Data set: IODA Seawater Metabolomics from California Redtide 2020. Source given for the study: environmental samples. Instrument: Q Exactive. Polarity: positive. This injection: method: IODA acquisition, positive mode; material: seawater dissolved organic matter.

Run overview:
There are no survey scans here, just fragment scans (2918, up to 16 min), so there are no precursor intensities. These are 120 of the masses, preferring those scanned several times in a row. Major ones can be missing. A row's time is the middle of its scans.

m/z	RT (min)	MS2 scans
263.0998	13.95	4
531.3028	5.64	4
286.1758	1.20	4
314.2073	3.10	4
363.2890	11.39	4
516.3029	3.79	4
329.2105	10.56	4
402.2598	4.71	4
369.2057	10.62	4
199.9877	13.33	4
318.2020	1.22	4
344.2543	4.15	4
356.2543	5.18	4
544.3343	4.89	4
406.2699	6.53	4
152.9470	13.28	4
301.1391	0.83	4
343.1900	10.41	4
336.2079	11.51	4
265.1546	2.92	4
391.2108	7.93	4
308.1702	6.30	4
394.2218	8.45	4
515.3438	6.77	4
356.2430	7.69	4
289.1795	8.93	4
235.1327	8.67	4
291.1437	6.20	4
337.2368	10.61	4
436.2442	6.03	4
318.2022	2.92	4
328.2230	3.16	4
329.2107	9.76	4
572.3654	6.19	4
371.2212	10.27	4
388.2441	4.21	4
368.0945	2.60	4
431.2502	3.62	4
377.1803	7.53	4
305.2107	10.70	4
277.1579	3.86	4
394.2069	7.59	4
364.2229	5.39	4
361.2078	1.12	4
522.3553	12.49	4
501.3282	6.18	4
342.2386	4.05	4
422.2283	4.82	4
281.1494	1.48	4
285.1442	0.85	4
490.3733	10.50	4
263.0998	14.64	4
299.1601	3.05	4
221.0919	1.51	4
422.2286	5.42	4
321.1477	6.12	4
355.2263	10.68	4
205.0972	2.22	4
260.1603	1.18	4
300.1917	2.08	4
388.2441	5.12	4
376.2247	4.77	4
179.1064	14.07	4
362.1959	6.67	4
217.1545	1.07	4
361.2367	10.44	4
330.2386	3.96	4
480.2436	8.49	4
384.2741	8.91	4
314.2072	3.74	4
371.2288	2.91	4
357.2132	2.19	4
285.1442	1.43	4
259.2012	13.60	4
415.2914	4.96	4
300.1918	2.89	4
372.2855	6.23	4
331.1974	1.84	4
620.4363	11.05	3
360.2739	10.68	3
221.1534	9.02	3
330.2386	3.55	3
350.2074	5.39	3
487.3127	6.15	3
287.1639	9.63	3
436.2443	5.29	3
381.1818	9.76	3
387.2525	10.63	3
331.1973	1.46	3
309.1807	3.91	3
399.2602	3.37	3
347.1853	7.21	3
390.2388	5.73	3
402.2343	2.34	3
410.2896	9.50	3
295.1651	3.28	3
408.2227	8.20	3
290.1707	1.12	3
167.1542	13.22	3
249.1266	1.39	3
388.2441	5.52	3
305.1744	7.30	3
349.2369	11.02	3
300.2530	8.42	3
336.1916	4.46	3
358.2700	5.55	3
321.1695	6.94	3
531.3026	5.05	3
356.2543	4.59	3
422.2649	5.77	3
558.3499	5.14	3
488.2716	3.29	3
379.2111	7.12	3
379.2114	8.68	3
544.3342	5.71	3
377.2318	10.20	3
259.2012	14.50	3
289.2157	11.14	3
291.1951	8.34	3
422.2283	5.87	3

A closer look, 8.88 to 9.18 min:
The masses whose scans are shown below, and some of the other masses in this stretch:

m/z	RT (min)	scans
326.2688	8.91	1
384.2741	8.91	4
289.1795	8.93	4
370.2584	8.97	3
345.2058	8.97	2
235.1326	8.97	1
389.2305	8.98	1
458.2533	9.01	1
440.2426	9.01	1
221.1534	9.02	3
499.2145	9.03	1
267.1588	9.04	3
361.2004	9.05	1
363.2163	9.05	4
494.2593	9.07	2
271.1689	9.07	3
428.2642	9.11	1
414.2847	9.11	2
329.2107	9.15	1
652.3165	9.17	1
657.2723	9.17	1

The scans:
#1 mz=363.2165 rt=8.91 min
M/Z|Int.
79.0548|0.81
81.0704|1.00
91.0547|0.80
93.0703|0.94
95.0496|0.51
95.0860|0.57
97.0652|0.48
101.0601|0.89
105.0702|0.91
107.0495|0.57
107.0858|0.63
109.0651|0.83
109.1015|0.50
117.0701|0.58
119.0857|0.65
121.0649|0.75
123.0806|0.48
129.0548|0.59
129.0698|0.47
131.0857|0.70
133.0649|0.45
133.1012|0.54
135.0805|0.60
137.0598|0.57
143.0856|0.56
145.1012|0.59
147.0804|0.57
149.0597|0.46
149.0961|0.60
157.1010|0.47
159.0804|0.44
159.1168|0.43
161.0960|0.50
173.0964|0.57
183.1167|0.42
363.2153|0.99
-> Likely formula C21H30O5 ([M+H]+, ion C21H31O5+).
Assigned peaks: m/z 79.0548 C6H7+; m/z 81.0704 C6H9+; m/z 91.0547 C7H7+; m/z 93.0703 C7H9+; m/z 95.0496 C6H7O+; m/z 95.0860 C7H11+; m/z 97.0652 C6H9O+; m/z 101.0601 C5H9O2+; m/z 105.0702 C8H9+; m/z 107.0495 C7H7O+; m/z 107.0858 C8H11+; m/z 109.0651 C7H9O+; m/z 109.1015 C8H13+; m/z 117.0701 C9H9+; m/z 119.0857 C9H11+; m/z 121.0649 C8H9O+; m/z 123.0806 C8H11O+; m/z 129.0548 C6H9O3+; m/z 129.0698 C10H9+; m/z 131.0857 C10H11+; m/z 133.0649 C9H9O+; m/z 133.1012 C10H13+; m/z 135.0805 C9H11O+; m/z 137.0598 C8H9O2+; m/z 143.0856 C11H11+; m/z 145.1012 C11H13+; m/z 147.0804 C10H11O+; m/z 149.0597 C9H9O2+; m/z 149.0961 C10H13O+; m/z 157.1010 C12H13+; m/z 159.0804 C11H11O+; m/z 159.1168 C12H15+; m/z 161.0960 C11H13O+; m/z 173.0964 C12H13O+ (C9H18O4 lost); m/z 183.1167 C14H15+ (C7H16O5 lost); m/z 363.2153 precursor

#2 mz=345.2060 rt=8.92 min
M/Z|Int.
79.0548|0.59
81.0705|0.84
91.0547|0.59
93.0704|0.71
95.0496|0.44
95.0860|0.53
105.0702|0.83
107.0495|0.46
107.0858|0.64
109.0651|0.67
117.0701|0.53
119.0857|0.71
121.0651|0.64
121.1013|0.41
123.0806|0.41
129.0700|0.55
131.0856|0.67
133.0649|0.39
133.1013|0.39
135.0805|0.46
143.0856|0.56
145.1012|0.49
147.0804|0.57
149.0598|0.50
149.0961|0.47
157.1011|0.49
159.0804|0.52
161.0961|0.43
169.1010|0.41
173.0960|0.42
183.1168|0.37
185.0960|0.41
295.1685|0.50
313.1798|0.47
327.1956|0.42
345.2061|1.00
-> The ion is C21H29O4+.
Assigned peaks: m/z 79.0548 C6H7+; m/z 81.0705 C6H9+; m/z 91.0547 C7H7+; m/z 93.0704 C7H9+; m/z 95.0496 C6H7O+; m/z 95.0860 C7H11+; m/z 105.0702 C8H9+; m/z 107.0495 C7H7O+; m/z 107.0858 C8H11+; m/z 109.0651 C7H9O+; m/z 117.0701 C9H9+; m/z 119.0857 C9H11+; m/z 121.0651 C8H9O+; m/z 121.1013 C9H13+; m/z 123.0806 C8H11O+; m/z 129.0700 C10H9+; m/z 131.0856 C10H11+; m/z 133.0649 C9H9O+; m/z 133.1013 C10H13+; m/z 135.0805 C9H11O+; m/z 143.0856 C11H11+; m/z 145.1012 C11H13+; m/z 147.0804 C10H11O+ (C11H18O3 lost); m/z 149.0598 C9H9O2+ (C12H20O2 lost); m/z 149.0961 C10H13O+ (C11H16O3 lost); m/z 157.1011 C12H13+ (C9H16O4 lost); m/z 159.0804 C11H11O+ (C10H18O3 lost); m/z 161.0961 C11H13O+ (C10H16O3 lost); m/z 169.1010 C13H13+ (C8H16O4 lost); m/z 173.0960 C12H13O+ (C9H16O3 lost); m/z 183.1168 C14H15+ (C7H14O4 lost); m/z 185.0960 C13H13O+ (C8H16O3 lost); m/z 313.1798 C20H25O3+ (CH4O lost); m/z 327.1956 C21H27O3+ (H2O lost); m/z 345.2061 precursor

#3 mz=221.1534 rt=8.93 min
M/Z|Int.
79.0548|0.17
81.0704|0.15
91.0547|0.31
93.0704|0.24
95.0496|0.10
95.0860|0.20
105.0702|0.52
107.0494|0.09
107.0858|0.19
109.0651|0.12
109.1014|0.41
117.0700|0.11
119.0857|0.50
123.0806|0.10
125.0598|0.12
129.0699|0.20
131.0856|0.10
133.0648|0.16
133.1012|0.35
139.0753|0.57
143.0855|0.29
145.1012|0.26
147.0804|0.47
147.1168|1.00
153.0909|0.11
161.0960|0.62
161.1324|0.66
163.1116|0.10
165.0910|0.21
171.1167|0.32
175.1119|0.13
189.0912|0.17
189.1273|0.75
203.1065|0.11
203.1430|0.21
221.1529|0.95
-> The ion is C14H21O2+.
Assigned peaks: m/z 79.0548 C6H7+ (C8H14O2 lost); m/z 81.0704 C6H9+ (C8H12O2 lost); m/z 91.0547 C7H7+ (C7H14O2 lost); m/z 93.0704 C7H9+ (C7H12O2 lost); m/z 95.0496 C6H7O+ (C8H14O lost); m/z 95.0860 C7H11+ (C7H10O2 lost); m/z 105.0702 C8H9+ (C6H12O2 lost); m/z 107.0494 C7H7O+ (C7H14O lost); m/z 107.0858 C8H11+ (C6H10O2 lost); m/z 109.0651 C7H9O+ (C7H12O lost); m/z 109.1014 C8H13+ (C6H8O2 lost); m/z 117.0700 C9H9+ (C5H12O2 lost); m/z 119.0857 C9H11+ (C5H10O2 lost); m/z 123.0806 C8H11O+ (C6H10O lost); m/z 125.0598 C7H9O2+ (C7H12 lost); m/z 131.0856 C10H11+ (C4H10O2 lost); m/z 133.0648 C9H9O+ (C5H12O lost); m/z 133.1012 C10H13+ (C4H8O2 lost); m/z 139.0753 C8H11O2+ (C6H10 lost); m/z 143.0855 C11H11+; m/z 145.1012 C11H13+ (C3H8O2 lost); m/z 147.0804 C10H11O+ (C4H10O lost); m/z 147.1168 C11H15+ (C3H6O2 lost); m/z 153.0909 C9H13O2+ (C5H8 lost); m/z 161.0960 C11H13O+ (C3H8O lost); m/z 161.1324 C12H17+ (C2H4O2 lost); m/z 163.1116 C11H15O+ (C3H6O lost); m/z 165.0910 C10H13O2+ (C4H8 lost); m/z 171.1167 C13H15+; m/z 175.1119 C12H15O+ (C2H6O lost); m/z 189.1273 C13H17O+ (CH4O lost); m/z 203.1430 C14H19O+ (H2O lost); m/z 221.1529 precursor

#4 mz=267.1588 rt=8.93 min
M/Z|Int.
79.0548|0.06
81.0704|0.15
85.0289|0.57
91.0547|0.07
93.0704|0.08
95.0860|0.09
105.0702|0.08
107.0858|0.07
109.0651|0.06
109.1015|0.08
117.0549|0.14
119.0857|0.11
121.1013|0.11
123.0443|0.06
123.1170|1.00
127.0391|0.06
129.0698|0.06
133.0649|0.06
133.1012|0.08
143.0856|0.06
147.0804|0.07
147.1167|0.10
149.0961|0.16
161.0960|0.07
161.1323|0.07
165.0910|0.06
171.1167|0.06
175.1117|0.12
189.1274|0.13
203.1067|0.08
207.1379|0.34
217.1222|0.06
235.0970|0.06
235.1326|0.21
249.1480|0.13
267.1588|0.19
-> The ion is C15H23O4+.
Assigned peaks: m/z 79.0548 C6H7+ (C9H16O4 lost); m/z 81.0704 C6H9+ (C9H14O4 lost); m/z 85.0289 C4H5O2+ (C11H18O2 lost); m/z 91.0547 C7H7+ (C8H16O4 lost); m/z 93.0704 C7H9+ (C8H14O4 lost); m/z 95.0860 C7H11+ (C8H12O4 lost); m/z 105.0702 C8H9+ (C7H14O4 lost); m/z 107.0858 C8H11+ (C7H12O4 lost); m/z 109.0651 C7H9O+ (C8H14O3 lost); m/z 109.1015 C8H13+ (C7H10O4 lost); m/z 117.0549 C5H9O3+ (C10H14O lost); m/z 119.0857 C9H11+ (C6H12O4 lost); m/z 121.1013 C9H13+ (C6H10O4 lost); m/z 123.0443 C7H7O2+ (C8H16O2 lost); m/z 123.1170 C9H15+ (C6H8O4 lost); m/z 127.0391 C6H7O3+ (C9H16O lost); m/z 129.0698 C10H9+; m/z 133.0649 C9H9O+ (C6H14O3 lost); m/z 133.1012 C10H13+ (C5H10O4 lost); m/z 143.0856 C11H11+; m/z 147.0804 C10H11O+ (C5H12O3 lost); m/z 147.1167 C11H15+ (C4H8O4 lost); m/z 149.0961 C10H13O+ (C5H10O3 lost); m/z 161.0960 C11H13O+ (C4H10O3 lost); m/z 161.1323 C12H17+ (C3H6O4 lost); m/z 165.0910 C10H13O2+ (C5H10O2 lost); m/z 171.1167 C13H15+; m/z 175.1117 C12H15O+ (C3H8O3 lost); m/z 189.1274 C13H17O+ (C2H6O3 lost); m/z 203.1067 C13H15O2+; m/z 207.1379 C13H19O2+ (C2H4O2 lost); m/z 217.1222 C14H17O2+; m/z 235.1326 C14H19O3+ (CH4O lost); m/z 249.1480 C15H21O3+ (H2O lost); m/z 267.1588 precursor

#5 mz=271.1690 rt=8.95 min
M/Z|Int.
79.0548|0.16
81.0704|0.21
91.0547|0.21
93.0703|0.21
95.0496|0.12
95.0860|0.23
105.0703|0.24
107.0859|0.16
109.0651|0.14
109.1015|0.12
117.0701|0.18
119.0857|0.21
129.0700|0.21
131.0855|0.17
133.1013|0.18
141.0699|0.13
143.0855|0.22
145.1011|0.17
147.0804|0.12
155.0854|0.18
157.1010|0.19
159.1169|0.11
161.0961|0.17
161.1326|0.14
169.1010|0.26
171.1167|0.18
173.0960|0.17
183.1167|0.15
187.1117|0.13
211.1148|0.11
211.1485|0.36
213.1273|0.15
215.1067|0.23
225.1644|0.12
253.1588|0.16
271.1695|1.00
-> The ion is C18H23O2+.
Assigned peaks: m/z 79.0548 C6H7+ (C12H16O2 lost); m/z 81.0704 C6H9+ (C12H14O2 lost); m/z 91.0547 C7H7+ (C11H16O2 lost); m/z 93.0703 C7H9+ (C11H14O2 lost); m/z 95.0496 C6H7O+ (C12H16O lost); m/z 95.0860 C7H11+ (C11H12O2 lost); m/z 105.0703 C8H9+ (C10H14O2 lost); m/z 107.0859 C8H11+ (C10H12O2 lost); m/z 109.0651 C7H9O+ (C11H14O lost); m/z 109.1015 C8H13+ (C10H10O2 lost); m/z 117.0701 C9H9+ (C9H14O2 lost); m/z 119.0857 C9H11+ (C9H12O2 lost); m/z 129.0700 C10H9+ (C8H14O2 lost); m/z 131.0855 C10H11+ (C8H12O2 lost); m/z 133.1013 C10H13+ (C8H10O2 lost); m/z 141.0699 C11H9+ (C7H14O2 lost); m/z 143.0855 C11H11+ (C7H12O2 lost); m/z 145.1011 C11H13+ (C7H10O2 lost); m/z 147.0804 C10H11O+ (C8H12O lost); m/z 155.0854 C12H11+ (C6H12O2 lost); m/z 157.1010 C12H13+ (C6H10O2 lost); m/z 159.1169 C12H15+ (C6H8O2 lost); m/z 161.0961 C11H13O+ (C7H10O lost); m/z 161.1326 C12H17+ (C6H6O2 lost); m/z 169.1010 C13H13+ (C5H10O2 lost); m/z 171.1167 C13H15+ (C5H8O2 lost); m/z 173.0960 C12H13O+ (C6H10O lost); m/z 183.1167 C14H15+ (C4H8O2 lost); m/z 187.1117 C13H15O+ (C5H8O lost); m/z 211.1485 C16H19+ (C2H4O2 lost); m/z 213.1273 C15H17O+ (C3H6O lost); m/z 215.1067 C14H15O2+ (C4H8 lost); m/z 225.1644 C17H21+ (CH2O2 lost); m/z 253.1588 C18H21O+ (H2O lost); m/z 271.1695 precursor

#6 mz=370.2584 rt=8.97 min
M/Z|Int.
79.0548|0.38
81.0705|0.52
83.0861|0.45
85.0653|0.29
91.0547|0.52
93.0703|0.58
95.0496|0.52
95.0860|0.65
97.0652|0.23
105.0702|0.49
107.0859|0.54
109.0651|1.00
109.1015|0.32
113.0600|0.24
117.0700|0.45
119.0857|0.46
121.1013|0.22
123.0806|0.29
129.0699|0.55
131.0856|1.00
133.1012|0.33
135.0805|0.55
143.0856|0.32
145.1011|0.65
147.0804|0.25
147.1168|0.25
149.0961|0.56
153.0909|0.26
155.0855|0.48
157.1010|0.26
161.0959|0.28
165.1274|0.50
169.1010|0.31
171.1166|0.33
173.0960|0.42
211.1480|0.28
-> The ion is C20H36NO5+.
Assigned peaks: m/z 79.0548 C6H7+; m/z 81.0705 C6H9+; m/z 83.0861 C6H11+; m/z 85.0653 C5H9O+; m/z 91.0547 C7H7+; m/z 93.0703 C7H9+; m/z 95.0496 C6H7O+; m/z 95.0860 C7H11+; m/z 97.0652 C6H9O+; m/z 105.0702 C8H9+; m/z 107.0859 C8H11+; m/z 109.0651 C7H9O+; m/z 109.1015 C8H13+; m/z 113.0600 C6H9O2+; m/z 117.0700 C9H9+; m/z 119.0857 C9H11+; m/z 121.1013 C9H13+; m/z 123.0806 C8H11O+; m/z 129.0699 C10H9+; m/z 131.0856 C10H11+; m/z 133.1012 C10H13+; m/z 135.0805 C9H11O+; m/z 143.0856 C11H11+; m/z 145.1011 C11H13+; m/z 147.0804 C10H11O+; m/z 147.1168 C11H15+; m/z 149.0961 C10H13O+; m/z 153.0909 C9H13O2+; m/z 155.0855 C12H11+; m/z 157.1010 C12H13+; m/z 161.0959 C11H13O+; m/z 165.1274 C11H17O+; m/z 169.1010 C13H13+; m/z 171.1166 C13H15+; m/z 173.0960 C12H13O+

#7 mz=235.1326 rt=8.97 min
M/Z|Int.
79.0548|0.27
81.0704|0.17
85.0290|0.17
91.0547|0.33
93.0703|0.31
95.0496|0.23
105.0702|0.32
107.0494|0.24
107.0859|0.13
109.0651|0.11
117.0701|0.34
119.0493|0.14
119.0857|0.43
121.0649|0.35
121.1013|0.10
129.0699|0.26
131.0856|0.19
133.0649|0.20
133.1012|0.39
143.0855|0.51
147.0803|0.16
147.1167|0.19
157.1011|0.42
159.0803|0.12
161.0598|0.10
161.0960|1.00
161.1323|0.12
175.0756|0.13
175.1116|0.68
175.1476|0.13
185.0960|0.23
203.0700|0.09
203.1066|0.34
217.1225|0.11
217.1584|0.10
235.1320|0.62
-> The ion is C14H19O3+.
Assigned peaks: m/z 79.0548 C6H7+ (C8H12O3 lost); m/z 81.0704 C6H9+ (C8H10O3 lost); m/z 85.0290 C4H5O2+ (C10H14O lost); m/z 91.0547 C7H7+ (C7H12O3 lost); m/z 93.0703 C7H9+ (C7H10O3 lost); m/z 95.0496 C6H7O+ (C8H12O2 lost); m/z 105.0702 C8H9+ (C6H10O3 lost); m/z 107.0494 C7H7O+ (C7H12O2 lost); m/z 107.0859 C8H11+ (C6H8O3 lost); m/z 109.0651 C7H9O+ (C7H10O2 lost); m/z 117.0701 C9H9+ (C5H10O3 lost); m/z 119.0493 C8H7O+ (C6H12O2 lost); m/z 119.0857 C9H11+ (C5H8O3 lost); m/z 121.0649 C8H9O+ (C6H10O2 lost); m/z 121.1013 C9H13+ (C5H6O3 lost); m/z 129.0699 C10H9+ (C4H10O3 lost); m/z 131.0856 C10H11+ (C4H8O3 lost); m/z 133.0649 C9H9O+ (C5H10O2 lost); m/z 133.1012 C10H13+ (C4H6O3 lost); m/z 143.0855 C11H11+ (C3H8O3 lost); m/z 147.0803 C10H11O+ (C4H8O2 lost); m/z 147.1167 C11H15+ (C3H4O3 lost); m/z 157.1011 C12H13+ (C2H6O3 lost); m/z 159.0803 C11H11O+ (C3H8O2 lost); m/z 161.0598 C10H9O2+ (C4H10O lost); m/z 161.0960 C11H13O+ (C3H6O2 lost); m/z 161.1323 C12H17+ (C2H2O3 lost); m/z 175.0756 C11H11O2+ (C3H8O lost); m/z 175.1116 C12H15O+ (C2H4O2 lost); m/z 185.0960 C13H13O+; m/z 203.1066 C13H15O2+ (CH4O lost); m/z 217.1225 C14H17O2+ (H2O lost); m/z 235.1320 precursor

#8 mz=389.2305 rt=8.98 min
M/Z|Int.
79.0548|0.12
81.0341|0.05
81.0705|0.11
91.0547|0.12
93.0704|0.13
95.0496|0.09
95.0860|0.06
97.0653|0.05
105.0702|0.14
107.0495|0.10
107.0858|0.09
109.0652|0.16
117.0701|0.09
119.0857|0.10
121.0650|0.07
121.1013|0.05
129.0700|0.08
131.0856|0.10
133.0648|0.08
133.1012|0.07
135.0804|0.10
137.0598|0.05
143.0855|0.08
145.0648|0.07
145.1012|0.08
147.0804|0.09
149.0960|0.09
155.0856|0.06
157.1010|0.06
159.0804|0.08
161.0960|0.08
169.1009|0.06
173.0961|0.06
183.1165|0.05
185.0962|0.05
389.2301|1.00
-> Likely formula C21H34O5 ([M+Na]+, ion C21H34NaO5+). Another ion of the same compound would help confirm this.
Assigned peaks: m/z 79.0548 C6H7+; m/z 81.0341 C5H5O+; m/z 81.0705 C6H9+; m/z 91.0547 C7H7+; m/z 93.0704 C7H9+; m/z 95.0496 C6H7O+; m/z 95.0860 C7H11+; m/z 97.0653 C6H9O+; m/z 105.0702 C8H9+; m/z 107.0495 C7H7O+; m/z 107.0858 C8H11+; m/z 109.0652 C7H9O+; m/z 117.0701 C9H9+; m/z 119.0857 C9H11+; m/z 121.0650 C8H9O+; m/z 121.1013 C9H13+; m/z 129.0700 C10H9+; m/z 131.0856 C10H11+; m/z 133.0648 C9H9O+; m/z 133.1012 C10H13+; m/z 135.0804 C9H11O+; m/z 137.0598 C8H9O2+; m/z 143.0855 C11H11+; m/z 145.0648 C10H9O+; m/z 145.1012 C11H13+; m/z 147.0804 C10H11O+; m/z 149.0960 C10H13O+; m/z 155.0856 C12H11+; m/z 157.1010 C12H13+; m/z 159.0804 C11H11O+; m/z 161.0960 C11H13O+; m/z 169.1009 C13H13+; m/z 173.0961 C12H13O+; m/z 183.1165 C14H15+; m/z 185.0962 C13H13O+; m/z 389.2301 precursor

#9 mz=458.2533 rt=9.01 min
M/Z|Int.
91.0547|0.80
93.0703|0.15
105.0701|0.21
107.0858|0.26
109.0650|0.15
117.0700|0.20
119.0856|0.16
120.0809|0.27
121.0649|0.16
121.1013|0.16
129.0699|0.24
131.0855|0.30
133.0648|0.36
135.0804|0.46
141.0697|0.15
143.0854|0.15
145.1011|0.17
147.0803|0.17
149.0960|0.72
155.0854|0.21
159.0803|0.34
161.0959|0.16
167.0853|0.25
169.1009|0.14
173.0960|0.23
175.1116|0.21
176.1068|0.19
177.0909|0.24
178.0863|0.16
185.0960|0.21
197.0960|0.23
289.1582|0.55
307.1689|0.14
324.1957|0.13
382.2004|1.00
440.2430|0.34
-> The ion is C26H36NO6+.
Assigned peaks: m/z 91.0547 C7H7+; m/z 93.0703 C7H9+; m/z 105.0701 C8H9+; m/z 107.0858 C8H11+; m/z 109.0650 C7H9O+; m/z 117.0700 C9H9+; m/z 119.0856 C9H11+; m/z 120.0809 C8H10N+; m/z 121.0649 C8H9O+; m/z 121.1013 C9H13+; m/z 129.0699 C10H9+; m/z 131.0855 C10H11+; m/z 133.0648 C9H9O+; m/z 135.0804 C9H11O+; m/z 141.0697 C11H9+; m/z 143.0854 C11H11+; m/z 145.1011 C11H13+; m/z 147.0803 C10H11O+; m/z 149.0960 C10H13O+; m/z 155.0854 C12H11+; m/z 159.0803 C11H11O+; m/z 161.0959 C11H13O+; m/z 167.0853 C13H11+; m/z 169.1009 C13H13+; m/z 173.0960 C12H13O+; m/z 175.1116 C12H15O+; m/z 176.1068 C11H14NO+; m/z 177.0909 C11H13O2+; m/z 178.0863 C10H12NO2+; m/z 185.0960 C13H13O+; m/z 197.0960 C14H13O+; m/z 307.1689 C21H23O2+ (C5H13NO4 lost); m/z 324.1957 C21H26NO2+ (C5H10O4 lost); m/z 382.2004 C23H28NO4+ (C3H8O2 lost); m/z 440.2430 C26H34NO5+ (H2O lost)

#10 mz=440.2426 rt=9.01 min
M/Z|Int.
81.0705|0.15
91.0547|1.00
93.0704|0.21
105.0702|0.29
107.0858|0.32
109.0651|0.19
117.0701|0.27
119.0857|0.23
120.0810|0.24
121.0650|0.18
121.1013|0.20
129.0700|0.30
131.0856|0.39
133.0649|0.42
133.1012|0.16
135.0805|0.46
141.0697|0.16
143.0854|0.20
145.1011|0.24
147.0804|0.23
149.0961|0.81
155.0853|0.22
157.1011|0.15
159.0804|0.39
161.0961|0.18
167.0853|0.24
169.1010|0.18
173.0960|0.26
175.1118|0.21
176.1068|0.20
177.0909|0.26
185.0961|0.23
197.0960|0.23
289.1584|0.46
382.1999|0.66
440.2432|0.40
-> Ion formula probably C26H34NO5+.
Assigned peaks: m/z 81.0705 C6H9+; m/z 91.0547 C7H7+; m/z 93.0704 C7H9+; m/z 105.0702 C8H9+; m/z 107.0858 C8H11+; m/z 109.0651 C7H9O+; m/z 117.0701 C9H9+; m/z 119.0857 C9H11+; m/z 120.0810 C8H10N+; m/z 121.0650 C8H9O+; m/z 121.1013 C9H13+; m/z 129.0700 C10H9+; m/z 131.0856 C10H11+; m/z 133.0649 C9H9O+; m/z 133.1012 C10H13+; m/z 135.0805 C9H11O+; m/z 141.0697 C11H9+; m/z 143.0854 C11H11+; m/z 145.1011 C11H13+; m/z 147.0804 C10H11O+; m/z 149.0961 C10H13O+; m/z 155.0853 C12H11+; m/z 157.1011 C12H13+; m/z 159.0804 C11H11O+; m/z 161.0961 C11H13O+; m/z 167.0853 C13H11+; m/z 169.1010 C13H13+; m/z 173.0960 C12H13O+; m/z 175.1118 C12H15O+; m/z 176.1068 C11H14NO+; m/z 177.0909 C11H13O2+; m/z 185.0961 C13H13O+; m/z 197.0960 C14H13O+; m/z 289.1584 C21H21O+ (C5H13NO4 lost); m/z 440.2432 precursor

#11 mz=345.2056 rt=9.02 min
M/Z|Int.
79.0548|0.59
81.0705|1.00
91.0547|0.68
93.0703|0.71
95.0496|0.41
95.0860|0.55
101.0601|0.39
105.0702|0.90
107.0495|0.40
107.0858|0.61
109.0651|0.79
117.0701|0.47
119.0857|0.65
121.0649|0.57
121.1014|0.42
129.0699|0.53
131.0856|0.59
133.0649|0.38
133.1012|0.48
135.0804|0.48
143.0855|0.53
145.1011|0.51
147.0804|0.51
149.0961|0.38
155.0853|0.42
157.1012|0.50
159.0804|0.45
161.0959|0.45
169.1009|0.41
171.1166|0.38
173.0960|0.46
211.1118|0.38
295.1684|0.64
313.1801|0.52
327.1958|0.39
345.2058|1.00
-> Level 3: related to the [M+H]+ ion of 9-hydroxy-1,4a-dimethyl-7-propan-2-yl-2,3,4,9,10,10a-hexahydrophenanthrene-1-carboxylic acid, CC(C)c1ccc2c(c1)C(O)CC1C(C)(C(=O)O)CCCC21C, with +CO (+27.9949 Da). Formula C21H28O4, [M+H]+. The link is tentative.
Assigned peaks: m/z 79.0548 C6H7+; m/z 81.0705 C6H9+; m/z 91.0547 C7H7+; m/z 93.0703 C7H9+; m/z 95.0496 C6H7O+; m/z 95.0860 C7H11+; m/z 105.0702 C8H9+; m/z 107.0495 C7H7O+; m/z 107.0858 C8H11+; m/z 109.0651 C7H9O+; m/z 117.0701 C9H9+; m/z 119.0857 C9H11+; m/z 121.0649 C8H9O+; m/z 121.1014 C9H13+; m/z 129.0699 C10H9+; m/z 131.0856 C10H11+; m/z 133.0649 C9H9O+; m/z 133.1012 C10H13+; m/z 135.0804 C9H11O+; m/z 143.0855 C11H11+; m/z 145.1011 C11H13+; m/z 147.0804 C10H11O+ (C11H18O3 lost); m/z 149.0961 C10H13O+ (C11H16O3 lost); m/z 155.0853 C12H11+ (C9H18O4 lost); m/z 157.1012 C12H13+ (C9H16O4 lost); m/z 159.0804 C11H11O+ (C10H18O3 lost); m/z 161.0959 C11H13O+ (C10H16O3 lost); m/z 169.1009 C13H13+ (C8H16O4 lost); m/z 171.1166 C13H15+ (C8H14O4 lost); m/z 173.0960 C12H13O+ (C9H16O3 lost); m/z 211.1118 C15H15O+ (C6H14O3 lost); m/z 345.2058 precursor

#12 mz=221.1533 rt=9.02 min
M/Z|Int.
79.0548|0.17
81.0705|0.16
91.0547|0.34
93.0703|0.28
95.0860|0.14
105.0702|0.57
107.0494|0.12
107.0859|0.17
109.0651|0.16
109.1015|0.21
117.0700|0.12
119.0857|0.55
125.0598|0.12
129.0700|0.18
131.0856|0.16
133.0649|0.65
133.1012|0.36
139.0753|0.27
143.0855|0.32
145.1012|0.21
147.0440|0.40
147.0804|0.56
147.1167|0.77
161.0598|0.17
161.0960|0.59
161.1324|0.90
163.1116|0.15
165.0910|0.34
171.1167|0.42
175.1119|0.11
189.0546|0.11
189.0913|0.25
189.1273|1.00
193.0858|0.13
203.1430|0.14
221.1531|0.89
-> The ion is C14H21O2+.
Assigned peaks: m/z 79.0548 C6H7+ (C8H14O2 lost); m/z 81.0705 C6H9+ (C8H12O2 lost); m/z 91.0547 C7H7+ (C7H14O2 lost); m/z 93.0703 C7H9+ (C7H12O2 lost); m/z 95.0860 C7H11+ (C7H10O2 lost); m/z 105.0702 C8H9+ (C6H12O2 lost); m/z 107.0494 C7H7O+ (C7H14O lost); m/z 107.0859 C8H11+ (C6H10O2 lost); m/z 109.0651 C7H9O+ (C7H12O lost); m/z 109.1015 C8H13+ (C6H8O2 lost); m/z 117.0700 C9H9+ (C5H12O2 lost); m/z 119.0857 C9H11+ (C5H10O2 lost); m/z 125.0598 C7H9O2+ (C7H12 lost); m/z 131.0856 C10H11+ (C4H10O2 lost); m/z 133.0649 C9H9O+ (C5H12O lost); m/z 133.1012 C10H13+ (C4H8O2 lost); m/z 139.0753 C8H11O2+ (C6H10 lost); m/z 143.0855 C11H11+; m/z 145.1012 C11H13+ (C3H8O2 lost); m/z 147.0804 C10H11O+ (C4H10O lost); m/z 147.1167 C11H15+ (C3H6O2 lost); m/z 161.0960 C11H13O+ (C3H8O lost); m/z 161.1324 C12H17+ (C2H4O2 lost); m/z 163.1116 C11H15O+ (C3H6O lost); m/z 165.0910 C10H13O2+ (C4H8 lost); m/z 171.1167 C13H15+; m/z 175.1119 C12H15O+ (C2H6O lost); m/z 189.1273 C13H17O+ (CH4O lost); m/z 203.1430 C14H19O+ (H2O lost); m/z 221.1531 precursor

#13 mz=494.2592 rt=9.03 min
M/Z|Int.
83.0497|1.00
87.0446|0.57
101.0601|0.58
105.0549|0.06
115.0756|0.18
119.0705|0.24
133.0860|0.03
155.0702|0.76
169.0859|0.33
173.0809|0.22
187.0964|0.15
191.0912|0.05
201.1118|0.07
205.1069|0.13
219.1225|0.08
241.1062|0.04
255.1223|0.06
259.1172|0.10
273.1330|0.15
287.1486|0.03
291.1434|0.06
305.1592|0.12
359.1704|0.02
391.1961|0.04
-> Likely formula C22H36O11 ([M+NH4]+, ion C22H40NO11+). Class: Carboxylic acids and derivatives.
Assigned peaks: m/z 83.0497 C5H7O+; m/z 87.0446 C4H7O2+; m/z 101.0601 C5H9O2+; m/z 105.0549 C4H9O3+; m/z 115.0756 C6H11O2+; m/z 119.0705 C5H11O3+; m/z 155.0702 C8H11O3+; m/z 169.0859 C9H13O3+; m/z 173.0809 C8H13O4+; m/z 187.0964 C9H15O4+; m/z 191.0912 C8H15O5+; m/z 201.1118 C10H17O4+; m/z 205.1069 C9H17O5+; m/z 219.1225 C10H19O5+; m/z 255.1223 C13H19O5+; m/z 259.1172 C12H19O6+; m/z 273.1330 C13H21O6+; m/z 291.1434 C13H23O7+; m/z 305.1592 C14H25O7+ (C8H15NO4 lost)

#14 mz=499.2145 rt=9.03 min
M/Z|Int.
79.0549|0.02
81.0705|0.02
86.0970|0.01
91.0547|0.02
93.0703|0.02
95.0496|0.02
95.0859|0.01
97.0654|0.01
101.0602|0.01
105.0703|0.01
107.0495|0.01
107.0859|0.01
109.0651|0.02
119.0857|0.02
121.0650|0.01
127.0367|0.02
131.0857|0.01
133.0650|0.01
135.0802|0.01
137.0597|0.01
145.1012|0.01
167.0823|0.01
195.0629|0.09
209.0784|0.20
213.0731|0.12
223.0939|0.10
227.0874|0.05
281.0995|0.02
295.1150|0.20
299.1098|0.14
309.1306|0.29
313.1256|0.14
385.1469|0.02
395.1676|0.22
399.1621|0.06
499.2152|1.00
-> Comes out with scan 13, and the two masses fit one molecule, C22H36O11, as [M+NH4]+ there and [M+Na]+ here. That would make the ion C22H36NaO11+.
Assigned peaks: m/z 79.0549 C6H7+; m/z 81.0705 C6H9+; m/z 91.0547 C7H7+; m/z 93.0703 C7H9+; m/z 95.0496 C6H7O+; m/z 95.0859 C7H11+; m/z 101.0602 C5H9O2+; m/z 105.0703 C8H9+; m/z 107.0495 C7H7O+; m/z 107.0859 C8H11+; m/z 109.0651 C7H9O+; m/z 119.0857 C9H11+; m/z 121.0650 C8H9O+; m/z 127.0367 C4H8NaO3+; m/z 131.0857 C10H11+; m/z 135.0802 C9H11O+; m/z 137.0597 C8H9O2+; m/z 145.1012 C11H13+; m/z 195.0629 C8H12NaO4+; m/z 209.0784 C9H14NaO4+; m/z 213.0731 C8H14NaO5+; m/z 223.0939 C10H16NaO4+; m/z 281.0995 C12H18NaO6+; m/z 295.1150 C13H20NaO6+; m/z 299.1098 C12H20NaO7+; m/z 309.1306 C14H22NaO6+ (C8H14O5 lost); m/z 313.1256 C13H22NaO7+ (C9H14O4 lost); m/z 385.1469 C16H26NaO9+ (C6H10O2 lost); m/z 395.1676 C18H28NaO8+ (C4H8O3 lost); m/z 399.1621 C17H28NaO9+ (C5H8O2 lost); m/z 499.2152 precursor

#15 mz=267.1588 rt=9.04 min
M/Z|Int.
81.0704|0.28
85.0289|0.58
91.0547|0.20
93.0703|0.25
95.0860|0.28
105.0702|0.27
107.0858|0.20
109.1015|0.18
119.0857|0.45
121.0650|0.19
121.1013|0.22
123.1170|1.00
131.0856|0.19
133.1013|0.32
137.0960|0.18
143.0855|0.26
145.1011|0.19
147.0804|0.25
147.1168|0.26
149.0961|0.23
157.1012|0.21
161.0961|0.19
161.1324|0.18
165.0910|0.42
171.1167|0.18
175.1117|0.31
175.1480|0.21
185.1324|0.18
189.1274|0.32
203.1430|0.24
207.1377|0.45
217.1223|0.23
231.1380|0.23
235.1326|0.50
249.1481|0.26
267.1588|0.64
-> The ion is C15H23O4+.
Assigned peaks: m/z 81.0704 C6H9+ (C9H14O4 lost); m/z 85.0289 C4H5O2+ (C11H18O2 lost); m/z 91.0547 C7H7+ (C8H16O4 lost); m/z 93.0703 C7H9+ (C8H14O4 lost); m/z 95.0860 C7H11+ (C8H12O4 lost); m/z 105.0702 C8H9+ (C7H14O4 lost); m/z 107.0858 C8H11+ (C7H12O4 lost); m/z 109.1015 C8H13+ (C7H10O4 lost); m/z 119.0857 C9H11+ (C6H12O4 lost); m/z 121.0650 C8H9O+ (C7H14O3 lost); m/z 121.1013 C9H13+ (C6H10O4 lost); m/z 123.1170 C9H15+ (C6H8O4 lost); m/z 131.0856 C10H11+ (C5H12O4 lost); m/z 133.1013 C10H13+ (C5H10O4 lost); m/z 137.0960 C9H13O+ (C6H10O3 lost); m/z 143.0855 C11H11+; m/z 145.1011 C11H13+ (C4H10O4 lost); m/z 147.0804 C10H11O+ (C5H12O3 lost); m/z 147.1168 C11H15+ (C4H8O4 lost); m/z 149.0961 C10H13O+ (C5H10O3 lost); m/z 157.1012 C12H13+; m/z 161.0961 C11H13O+ (C4H10O3 lost); m/z 161.1324 C12H17+ (C3H6O4 lost); m/z 165.0910 C10H13O2+ (C5H10O2 lost); m/z 171.1167 C13H15+; m/z 175.1117 C12H15O+ (C3H8O3 lost); m/z 175.1480 C13H19+ (C2H4O4 lost); m/z 185.1324 C14H17+; m/z 189.1274 C13H17O+ (C2H6O3 lost); m/z 203.1430 C14H19O+ (CH2O2 + H2O lost); m/z 207.1377 C13H19O2+ (C2H4O2 lost); m/z 217.1223 C14H17O2+; m/z 231.1380 C15H19O2+ (2 H2O lost); m/z 235.1326 C14H19O3+ (CH4O lost); m/z 249.1481 C15H21O3+ (H2O lost); m/z 267.1588 precursor

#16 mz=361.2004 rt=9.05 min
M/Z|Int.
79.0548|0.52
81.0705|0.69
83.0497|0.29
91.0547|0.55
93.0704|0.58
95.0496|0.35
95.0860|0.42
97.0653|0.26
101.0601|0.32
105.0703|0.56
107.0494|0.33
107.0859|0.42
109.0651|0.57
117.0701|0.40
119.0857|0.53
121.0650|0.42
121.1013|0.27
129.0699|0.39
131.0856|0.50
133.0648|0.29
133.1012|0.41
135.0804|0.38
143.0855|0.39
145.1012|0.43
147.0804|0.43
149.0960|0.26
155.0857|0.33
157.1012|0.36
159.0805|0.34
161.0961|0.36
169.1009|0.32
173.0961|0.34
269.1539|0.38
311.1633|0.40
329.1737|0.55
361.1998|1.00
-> The ion is C21H29O5+.
Assigned peaks: m/z 79.0548 C6H7+; m/z 81.0705 C6H9+; m/z 83.0497 C5H7O+; m/z 91.0547 C7H7+; m/z 93.0704 C7H9+; m/z 95.0496 C6H7O+; m/z 95.0860 C7H11+; m/z 97.0653 C6H9O+; m/z 101.0601 C5H9O2+; m/z 105.0703 C8H9+; m/z 107.0494 C7H7O+; m/z 107.0859 C8H11+; m/z 109.0651 C7H9O+; m/z 117.0701 C9H9+; m/z 119.0857 C9H11+; m/z 121.0650 C8H9O+; m/z 121.1013 C9H13+; m/z 129.0699 C10H9+; m/z 131.0856 C10H11+; m/z 133.0648 C9H9O+; m/z 133.1012 C10H13+; m/z 135.0804 C9H11O+; m/z 143.0855 C11H11+; m/z 145.1012 C11H13+; m/z 147.0804 C10H11O+; m/z 149.0960 C10H13O+; m/z 155.0857 C12H11+; m/z 157.1012 C12H13+; m/z 159.0805 C11H11O+; m/z 161.0961 C11H13O+; m/z 169.1009 C13H13+ (C8H16O5 lost); m/z 173.0961 C12H13O+ (C9H16O4 lost); m/z 269.1539 C18H21O2+ (C3H8O3 lost); m/z 361.1998 precursor

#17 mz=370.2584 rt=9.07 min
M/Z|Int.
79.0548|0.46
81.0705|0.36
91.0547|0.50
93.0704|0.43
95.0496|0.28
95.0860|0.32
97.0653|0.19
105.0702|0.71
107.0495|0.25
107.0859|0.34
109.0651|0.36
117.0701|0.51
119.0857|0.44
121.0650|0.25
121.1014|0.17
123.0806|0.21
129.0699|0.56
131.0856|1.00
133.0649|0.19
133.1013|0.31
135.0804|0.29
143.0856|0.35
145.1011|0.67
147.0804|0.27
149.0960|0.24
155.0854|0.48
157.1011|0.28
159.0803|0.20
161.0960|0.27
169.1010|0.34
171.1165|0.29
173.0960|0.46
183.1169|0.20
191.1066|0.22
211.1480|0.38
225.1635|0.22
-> Likely formula C20H32O5 ([M+NH4]+, ion C20H36NO5+).
Assigned peaks: m/z 79.0548 C6H7+; m/z 81.0705 C6H9+; m/z 91.0547 C7H7+; m/z 93.0704 C7H9+; m/z 95.0496 C6H7O+; m/z 95.0860 C7H11+; m/z 97.0653 C6H9O+; m/z 105.0702 C8H9+; m/z 107.0495 C7H7O+; m/z 107.0859 C8H11+; m/z 109.0651 C7H9O+; m/z 117.0701 C9H9+; m/z 119.0857 C9H11+; m/z 121.0650 C8H9O+; m/z 121.1014 C9H13+; m/z 123.0806 C8H11O+; m/z 129.0699 C10H9+; m/z 131.0856 C10H11+; m/z 133.0649 C9H9O+; m/z 133.1013 C10H13+; m/z 135.0804 C9H11O+; m/z 143.0856 C11H11+; m/z 145.1011 C11H13+; m/z 147.0804 C10H11O+; m/z 149.0960 C10H13O+; m/z 155.0854 C12H11+; m/z 157.1011 C12H13+; m/z 159.0803 C11H11O+; m/z 161.0960 C11H13O+; m/z 169.1010 C13H13+; m/z 171.1165 C13H15+; m/z 173.0960 C12H13O+; m/z 183.1169 C14H15+; m/z 191.1066 C12H15O2+; m/z 225.1635 C17H21+

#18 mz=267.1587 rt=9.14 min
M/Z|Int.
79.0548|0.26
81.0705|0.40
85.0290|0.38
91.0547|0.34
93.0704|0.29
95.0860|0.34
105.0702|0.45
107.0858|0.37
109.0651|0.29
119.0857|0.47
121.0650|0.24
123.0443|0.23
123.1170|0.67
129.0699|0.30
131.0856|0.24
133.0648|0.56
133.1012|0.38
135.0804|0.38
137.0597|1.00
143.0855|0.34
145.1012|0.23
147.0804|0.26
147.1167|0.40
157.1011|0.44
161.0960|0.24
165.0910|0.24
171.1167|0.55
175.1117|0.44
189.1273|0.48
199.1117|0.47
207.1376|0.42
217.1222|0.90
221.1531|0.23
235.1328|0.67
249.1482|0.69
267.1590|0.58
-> The ion is C15H23O4+.
Assigned peaks: m/z 79.0548 C6H7+ (C9H16O4 lost); m/z 81.0705 C6H9+ (C9H14O4 lost); m/z 85.0290 C4H5O2+ (C11H18O2 lost); m/z 91.0547 C7H7+ (C8H16O4 lost); m/z 93.0704 C7H9+ (C8H14O4 lost); m/z 95.0860 C7H11+ (C8H12O4 lost); m/z 105.0702 C8H9+ (C7H14O4 lost); m/z 107.0858 C8H11+ (C7H12O4 lost); m/z 109.0651 C7H9O+ (C8H14O3 lost); m/z 119.0857 C9H11+ (C6H12O4 lost); m/z 121.0650 C8H9O+ (C7H14O3 lost); m/z 123.0443 C7H7O2+ (C8H16O2 lost); m/z 123.1170 C9H15+ (C6H8O4 lost); m/z 129.0699 C10H9+; m/z 131.0856 C10H11+ (C5H12O4 lost); m/z 133.0648 C9H9O+ (C6H14O3 lost); m/z 133.1012 C10H13+ (C5H10O4 lost); m/z 135.0804 C9H11O+ (C6H12O3 lost); m/z 137.0597 C8H9O2+ (C7H14O2 lost); m/z 143.0855 C11H11+; m/z 145.1012 C11H13+ (C4H10O4 lost); m/z 147.0804 C10H11O+ (C5H12O3 lost); m/z 147.1167 C11H15+ (C4H8O4 lost); m/z 157.1011 C12H13+; m/z 161.0960 C11H13O+ (C4H10O3 lost); m/z 165.0910 C10H13O2+ (C5H10O2 lost); m/z 171.1167 C13H15+; m/z 175.1117 C12H15O+ (C3H8O3 lost); m/z 189.1273 C13H17O+ (C2H6O3 lost); m/z 199.1117 C14H15O+; m/z 207.1376 C13H19O2+ (C2H4O2 lost); m/z 217.1222 C14H17O2+; m/z 221.1531 C14H21O2+ (CH2O2 lost); m/z 235.1328 C14H19O3+ (CH4O lost); m/z 249.1482 C15H21O3+ (H2O lost); m/z 267.1590 precursor

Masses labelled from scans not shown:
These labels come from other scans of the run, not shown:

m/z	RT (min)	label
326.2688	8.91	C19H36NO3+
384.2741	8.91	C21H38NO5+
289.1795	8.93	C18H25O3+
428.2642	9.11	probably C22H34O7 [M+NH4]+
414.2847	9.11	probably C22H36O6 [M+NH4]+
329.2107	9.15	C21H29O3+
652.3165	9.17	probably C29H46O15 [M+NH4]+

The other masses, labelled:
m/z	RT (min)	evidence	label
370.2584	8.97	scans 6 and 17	probably C20H32O5 [M+NH4]+
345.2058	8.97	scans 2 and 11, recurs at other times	probably C21H28O4 [M+H]+ (perhaps background, or a peak's tail)
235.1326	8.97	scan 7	C14H19O3+
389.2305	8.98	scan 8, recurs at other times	probably C21H34O5 [M+Na]+ (perhaps background, or a peak's tail)
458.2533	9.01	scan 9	C26H36NO6+
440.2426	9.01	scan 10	tentatively C26H34NO5+
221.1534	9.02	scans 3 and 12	C14H21O2+
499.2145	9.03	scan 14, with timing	probably [M+Na]+ of the molecule that gives 494.2593 (C22H36O11)
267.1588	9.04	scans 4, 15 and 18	C15H23O4+
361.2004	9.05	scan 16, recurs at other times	C21H29O5+ (perhaps background, or a peak's tail)
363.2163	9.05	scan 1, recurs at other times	probably C21H30O5 [M+H]+ (perhaps background, or a peak's tail)
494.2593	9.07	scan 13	probably C22H36O11 [M+NH4]+
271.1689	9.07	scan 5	C18H23O2+
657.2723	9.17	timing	probably [M+Na]+ of the molecule that gives 652.3165 (C29H46O15)

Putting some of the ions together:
- At 9.07 min, 2 masses probably come from one molecule, C22H36O11: 494.2593 [M+NH4]+ and 499.2145 [M+Na]+.
- At 9.17 min, 2 masses probably come from one molecule, C29H46O15: 652.3165 [M+NH4]+ and 657.2723 [M+Na]+.